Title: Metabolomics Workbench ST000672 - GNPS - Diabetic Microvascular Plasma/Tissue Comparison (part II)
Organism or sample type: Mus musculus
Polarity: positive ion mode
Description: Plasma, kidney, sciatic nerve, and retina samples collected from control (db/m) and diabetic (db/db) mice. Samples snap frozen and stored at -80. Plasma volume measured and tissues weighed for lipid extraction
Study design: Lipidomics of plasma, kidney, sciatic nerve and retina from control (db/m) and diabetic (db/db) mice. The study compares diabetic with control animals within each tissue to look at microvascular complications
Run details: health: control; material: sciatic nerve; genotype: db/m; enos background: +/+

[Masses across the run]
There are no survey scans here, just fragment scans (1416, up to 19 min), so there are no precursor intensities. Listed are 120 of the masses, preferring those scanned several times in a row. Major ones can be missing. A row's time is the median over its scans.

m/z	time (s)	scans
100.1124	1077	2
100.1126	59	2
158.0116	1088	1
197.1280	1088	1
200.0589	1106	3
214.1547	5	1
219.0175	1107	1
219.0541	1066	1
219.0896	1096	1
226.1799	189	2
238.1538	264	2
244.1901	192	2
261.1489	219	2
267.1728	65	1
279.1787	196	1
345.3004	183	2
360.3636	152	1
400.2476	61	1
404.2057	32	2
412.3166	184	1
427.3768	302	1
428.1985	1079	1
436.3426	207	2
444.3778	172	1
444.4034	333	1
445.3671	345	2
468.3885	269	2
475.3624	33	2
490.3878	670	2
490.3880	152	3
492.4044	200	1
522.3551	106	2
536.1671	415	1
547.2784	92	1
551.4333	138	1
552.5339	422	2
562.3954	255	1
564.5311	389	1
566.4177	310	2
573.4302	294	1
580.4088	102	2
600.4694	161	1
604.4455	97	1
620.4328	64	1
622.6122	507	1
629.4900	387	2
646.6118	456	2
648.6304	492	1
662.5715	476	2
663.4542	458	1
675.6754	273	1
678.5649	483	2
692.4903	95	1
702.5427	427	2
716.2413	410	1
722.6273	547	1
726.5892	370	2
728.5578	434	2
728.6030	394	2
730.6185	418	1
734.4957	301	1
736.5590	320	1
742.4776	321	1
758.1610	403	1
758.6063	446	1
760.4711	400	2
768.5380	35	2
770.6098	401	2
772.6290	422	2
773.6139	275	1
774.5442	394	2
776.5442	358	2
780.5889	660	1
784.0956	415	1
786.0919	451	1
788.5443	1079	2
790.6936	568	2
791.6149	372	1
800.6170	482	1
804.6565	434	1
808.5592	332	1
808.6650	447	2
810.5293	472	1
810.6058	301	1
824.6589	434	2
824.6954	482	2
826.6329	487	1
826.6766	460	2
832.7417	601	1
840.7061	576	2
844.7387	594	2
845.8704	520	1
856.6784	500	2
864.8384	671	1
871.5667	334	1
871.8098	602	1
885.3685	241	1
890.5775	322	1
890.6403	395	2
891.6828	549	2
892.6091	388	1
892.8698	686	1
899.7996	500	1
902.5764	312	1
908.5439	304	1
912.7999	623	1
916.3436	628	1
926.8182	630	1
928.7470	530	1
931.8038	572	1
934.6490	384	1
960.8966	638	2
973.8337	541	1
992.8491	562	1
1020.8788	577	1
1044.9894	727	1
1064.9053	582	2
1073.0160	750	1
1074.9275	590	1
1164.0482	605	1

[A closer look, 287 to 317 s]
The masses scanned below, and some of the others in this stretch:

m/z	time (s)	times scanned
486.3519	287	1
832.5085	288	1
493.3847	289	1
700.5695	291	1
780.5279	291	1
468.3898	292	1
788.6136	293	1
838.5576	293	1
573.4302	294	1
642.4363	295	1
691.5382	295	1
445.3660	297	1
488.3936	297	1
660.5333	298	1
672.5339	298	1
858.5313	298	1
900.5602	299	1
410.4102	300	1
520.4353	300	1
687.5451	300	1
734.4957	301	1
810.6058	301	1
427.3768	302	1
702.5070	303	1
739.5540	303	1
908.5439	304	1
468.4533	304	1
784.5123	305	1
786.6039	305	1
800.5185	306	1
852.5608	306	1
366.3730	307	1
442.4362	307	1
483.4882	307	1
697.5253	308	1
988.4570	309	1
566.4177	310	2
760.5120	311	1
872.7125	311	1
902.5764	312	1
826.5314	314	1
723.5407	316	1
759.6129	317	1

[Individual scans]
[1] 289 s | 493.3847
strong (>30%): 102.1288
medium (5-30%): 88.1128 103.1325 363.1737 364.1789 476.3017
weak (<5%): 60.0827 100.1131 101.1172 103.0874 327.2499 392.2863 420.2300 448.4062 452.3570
By mass alone: 102.1288 C6H16N+, 88.1128 C5H14N+. Candidate ion formulas, none certain: C25H53N2O7+, score 0.14.

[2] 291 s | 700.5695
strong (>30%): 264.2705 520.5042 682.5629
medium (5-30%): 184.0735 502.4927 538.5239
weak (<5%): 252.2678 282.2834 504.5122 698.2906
[M+H]+ of HexCer 18:1;O2/16:0, C40H77NO8 (rule-based lipid annotation).
Peak formulas, by exact mass:
m/z 264.2705 C18H34N+
m/z 520.5042 C38H64+•
m/z 538.5239 C34H68NO3+
m/z 682.5629 C40H76NO7+ (loss of H2O)

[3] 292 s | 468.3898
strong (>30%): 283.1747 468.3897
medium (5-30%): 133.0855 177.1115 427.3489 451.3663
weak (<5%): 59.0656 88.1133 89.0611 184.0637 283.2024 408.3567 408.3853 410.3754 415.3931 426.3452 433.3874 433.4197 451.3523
Tentative composition C24H54NO7+. This spectrum alone may not be enough to confirm it. (p = 0.76).
Peak formulas, by exact mass:
m/z 283.1747 C12H27O7+
m/z 451.3663 C24H51O7+ (loss of NH3)
m/z 468.3897 C24H54NO7+ (precursor)
Possible structures for C24H50O7 [M+NH4]+ (probability):
CCCCCCCCCCOCC(C)OCC(C)OCCOCCOCCOCCO (in silico) 0.11
something else 0.89

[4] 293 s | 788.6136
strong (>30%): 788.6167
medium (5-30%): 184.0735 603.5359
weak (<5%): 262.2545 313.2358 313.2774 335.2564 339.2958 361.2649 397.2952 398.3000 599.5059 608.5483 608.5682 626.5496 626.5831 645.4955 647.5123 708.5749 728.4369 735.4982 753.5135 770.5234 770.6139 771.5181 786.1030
Fragments are those of a phosphatidylcholine. Mass fits PC 36:1, C44H86NO8P, as [M+H]+.
Peak formulas, by exact mass:
m/z 184.0735 C5H15NO4P+
m/z 397.2952 C23H41O5+
m/z 603.5359 C39H71O4+
m/z 708.5749 C42H79NO5P+
m/z 788.6167 C44H87NO8P+ (precursor)

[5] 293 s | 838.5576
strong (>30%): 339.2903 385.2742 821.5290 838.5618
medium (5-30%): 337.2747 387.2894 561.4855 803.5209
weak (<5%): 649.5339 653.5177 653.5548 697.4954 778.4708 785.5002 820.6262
Tentative composition C46H81NO10P+.
Peak formulas, by exact mass:
m/z 337.2747 C21H37O3+
m/z 339.2903 C21H39O3+
m/z 387.2894 C25H39O3+
m/z 803.5209 C46H76O9P+ (loss of H2O + NH3)
m/z 838.5618 C46H81NO10P+ (precursor)

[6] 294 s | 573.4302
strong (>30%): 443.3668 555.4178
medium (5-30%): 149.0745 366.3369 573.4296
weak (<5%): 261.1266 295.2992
Ion C31H61N2O5S+, likely [M+H]+ of C31H60N2O5S; structure open. (p = 0.95). Class: Fatty Acyls.
Peak formulas, by exact mass:
m/z 149.0745 C5H13N2OS+
m/z 366.3369 C23H44NO2+
m/z 555.4178 C31H59N2O4S+ (loss of H2O)
m/z 573.4296 C31H61N2O5S+ (precursor)
Possible structures for C31H60N2O5S [M+H]+ (probability):
CCCCCCCCCCCCCCCCCCCC(=O)SCCNC(=O)CCNC(=O)C(O)C(C)(C)CO (in silico) 0.21
something else 0.79

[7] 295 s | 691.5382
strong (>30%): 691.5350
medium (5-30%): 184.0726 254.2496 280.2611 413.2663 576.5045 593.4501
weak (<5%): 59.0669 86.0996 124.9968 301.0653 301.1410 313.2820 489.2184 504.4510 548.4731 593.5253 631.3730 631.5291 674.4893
Candidate ion formulas, none certain: C37H76N2O7P+, score 0.26.

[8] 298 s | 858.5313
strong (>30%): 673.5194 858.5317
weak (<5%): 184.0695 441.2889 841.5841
Lipid: PS 42:9 (C48H76NO10P, [M+H]+).

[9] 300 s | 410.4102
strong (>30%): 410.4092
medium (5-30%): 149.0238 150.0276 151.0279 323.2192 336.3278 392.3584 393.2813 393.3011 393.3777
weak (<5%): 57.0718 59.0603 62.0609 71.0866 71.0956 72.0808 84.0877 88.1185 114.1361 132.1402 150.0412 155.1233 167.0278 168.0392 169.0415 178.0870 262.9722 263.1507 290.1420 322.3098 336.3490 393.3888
By mass alone: 71.0866 C5H11+, 62.0609 C2H8NO+, 59.0603 C2H7N2+.

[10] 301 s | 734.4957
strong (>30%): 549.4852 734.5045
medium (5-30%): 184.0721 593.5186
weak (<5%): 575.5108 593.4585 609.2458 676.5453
Fragments are those of a phosphatidylserine. Mass fits PS 32:1, C38H72NO10P, as [M+H]+.
Peak formulas, by exact mass:
m/z 593.5186 C37H69O5+
m/z 734.5045 C38H73NO10P+ (precursor)

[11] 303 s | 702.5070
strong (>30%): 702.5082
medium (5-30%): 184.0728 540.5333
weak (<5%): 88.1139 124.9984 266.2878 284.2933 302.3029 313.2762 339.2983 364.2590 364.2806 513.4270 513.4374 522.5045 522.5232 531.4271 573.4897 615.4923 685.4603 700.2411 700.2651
phosphatidylcholine; PC 30:2; C38H72NO8P; [M+H]+. Sum composition; the individual chains are not resolved.
Peak formulas, by exact mass:
m/z 184.0728 C5H15NO4P+
m/z 522.5232 C34H68NO2+
m/z 540.5333 C34H70NO3+
m/z 573.4897 C37H65O4+
m/z 702.5082 C38H73NO8P+ (precursor)

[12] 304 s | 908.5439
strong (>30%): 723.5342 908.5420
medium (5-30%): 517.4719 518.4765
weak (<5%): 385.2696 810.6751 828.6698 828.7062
phosphatidylserine; PS 46:12; C52H78NO10P; [M+H]+. Sum composition; the individual chains are not resolved.

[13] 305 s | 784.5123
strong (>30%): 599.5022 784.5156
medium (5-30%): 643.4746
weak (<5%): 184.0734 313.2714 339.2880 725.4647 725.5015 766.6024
[M+H]+ of PS 36:4, C42H74NO10P (rule-based lipid annotation). Only the total of carbons and double bonds is known.
Peak formulas, by exact mass:
m/z 599.5022 C39H67O4+
m/z 784.5156 C42H75NO10P+ (precursor)

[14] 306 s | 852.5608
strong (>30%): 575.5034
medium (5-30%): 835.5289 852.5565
Ion C43H83NO13P+, likely [M+NH4]+ of C43H79O13P; structure open. (p = 0.97). Class: Glycerophospholipids.
Peak formulas, by exact mass:
m/z 575.5034 C37H67O4+
m/z 852.5565 C43H83NO13P+ (precursor)

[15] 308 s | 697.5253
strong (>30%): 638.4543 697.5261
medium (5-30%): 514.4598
Lipid SM 32:1;O2 (C37H75N2O6P, [M+Na]+); chains and positions are not fixed. (p = 0.96).
Peak formulas, by exact mass:
m/z 514.4598 C32H61NNaO2+
m/z 638.4543 C34H66NNaO6P+ (loss of C3H9N)
m/z 697.5261 C37H75N2NaO6P+ (precursor)

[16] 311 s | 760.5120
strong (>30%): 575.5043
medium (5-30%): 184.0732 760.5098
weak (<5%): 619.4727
Lipid PS 34:2 (C40H74NO10P, [M+H]+); chains and positions are not fixed. (p = 1.00).
Peak formulas, by exact mass:
m/z 184.0732 C5H15NO4P+
m/z 575.5043 C37H67O4+
m/z 760.5098 C40H75NO10P+ (precursor)

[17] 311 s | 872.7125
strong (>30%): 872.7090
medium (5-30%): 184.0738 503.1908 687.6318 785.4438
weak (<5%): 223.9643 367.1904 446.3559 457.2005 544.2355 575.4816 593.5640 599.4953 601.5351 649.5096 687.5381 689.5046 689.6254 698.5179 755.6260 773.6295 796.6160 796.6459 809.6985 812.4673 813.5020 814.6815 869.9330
PC 42:1, C50H98NO8P, [M+H]+; phosphatidylcholine by its class-specific fragments. Sum composition; the individual chains are not resolved.
Peak formulas, by exact mass:
m/z 184.0738 C5H15NO4P+
m/z 575.4816 C33H68O5P+
m/z 601.5351 C36H74O4P+
m/z 687.5381 C39H76O7P+
m/z 687.6318 C45H83O4+
m/z 872.7090 C50H99NO8P+ (precursor)

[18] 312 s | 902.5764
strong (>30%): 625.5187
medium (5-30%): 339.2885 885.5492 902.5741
Ion C47H85NO13P+, likely [M+NH4]+ of C47H81O13P; structure open. (p = 1.00). Class: Glycerophospholipids.
Peak formulas, by exact mass:
m/z 339.2885 C21H39O3+
m/z 885.5492 C47H82O13P+ (loss of NH3)
m/z 902.5741 C47H85NO13P+ (precursor)

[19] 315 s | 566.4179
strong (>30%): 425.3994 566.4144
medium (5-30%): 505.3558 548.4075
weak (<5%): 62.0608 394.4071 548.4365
[M+H]+ of LPE 24:0, C29H60NO7P (rule-based lipid annotation).
Peak formulas, by exact mass:
m/z 394.4071 C26H52NO+
m/z 425.3994 C27H53O3+
m/z 548.4075 C29H59NO6P+ (loss of H2O)
m/z 566.4144 C29H61NO7P+ (precursor)

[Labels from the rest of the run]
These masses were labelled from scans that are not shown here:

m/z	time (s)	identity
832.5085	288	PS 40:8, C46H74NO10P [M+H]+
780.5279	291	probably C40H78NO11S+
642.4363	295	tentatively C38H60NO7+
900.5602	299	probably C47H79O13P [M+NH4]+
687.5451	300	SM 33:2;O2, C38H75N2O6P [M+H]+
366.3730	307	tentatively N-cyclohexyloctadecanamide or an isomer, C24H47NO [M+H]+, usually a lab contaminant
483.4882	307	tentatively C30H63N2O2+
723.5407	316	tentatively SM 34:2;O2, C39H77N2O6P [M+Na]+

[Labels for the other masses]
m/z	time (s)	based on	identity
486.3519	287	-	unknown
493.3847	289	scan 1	unknown
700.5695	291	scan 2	HexCer 18:1;O2/16:0, C40H77NO8 [M+H]+
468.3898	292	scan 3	tentatively C24H54NO7+
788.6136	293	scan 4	PC 36:1, C44H86NO8P [M+H]+
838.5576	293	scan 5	tentatively C46H81NO10P+
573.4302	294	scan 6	probably C31H60N2O5S [M+H]+
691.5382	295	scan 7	unknown
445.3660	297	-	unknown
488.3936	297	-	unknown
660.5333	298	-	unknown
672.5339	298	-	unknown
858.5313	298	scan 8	PS 42:9, C48H76NO10P [M+H]+
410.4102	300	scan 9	unknown
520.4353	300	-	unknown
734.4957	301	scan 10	PS 32:1, C38H72NO10P [M+H]+
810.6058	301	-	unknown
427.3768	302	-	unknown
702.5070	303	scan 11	PC 30:2, C38H72NO8P [M+H]+
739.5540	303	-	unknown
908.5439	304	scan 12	PS 46:12, C52H78NO10P [M+H]+
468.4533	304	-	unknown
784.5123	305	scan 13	PS 36:4, C42H74NO10P [M+H]+
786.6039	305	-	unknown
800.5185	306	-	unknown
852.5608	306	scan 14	probably C43H79O13P [M+NH4]+
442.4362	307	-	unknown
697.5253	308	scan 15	SM 32:1;O2, C37H75N2O6P [M+Na]+
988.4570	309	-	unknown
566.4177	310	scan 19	LPE 24:0, C29H60NO7P [M+H]+
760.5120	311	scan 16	PS 34:2, C40H74NO10P [M+H]+
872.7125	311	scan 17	PC 42:1, C50H98NO8P [M+H]+
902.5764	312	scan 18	probably C47H81O13P [M+NH4]+
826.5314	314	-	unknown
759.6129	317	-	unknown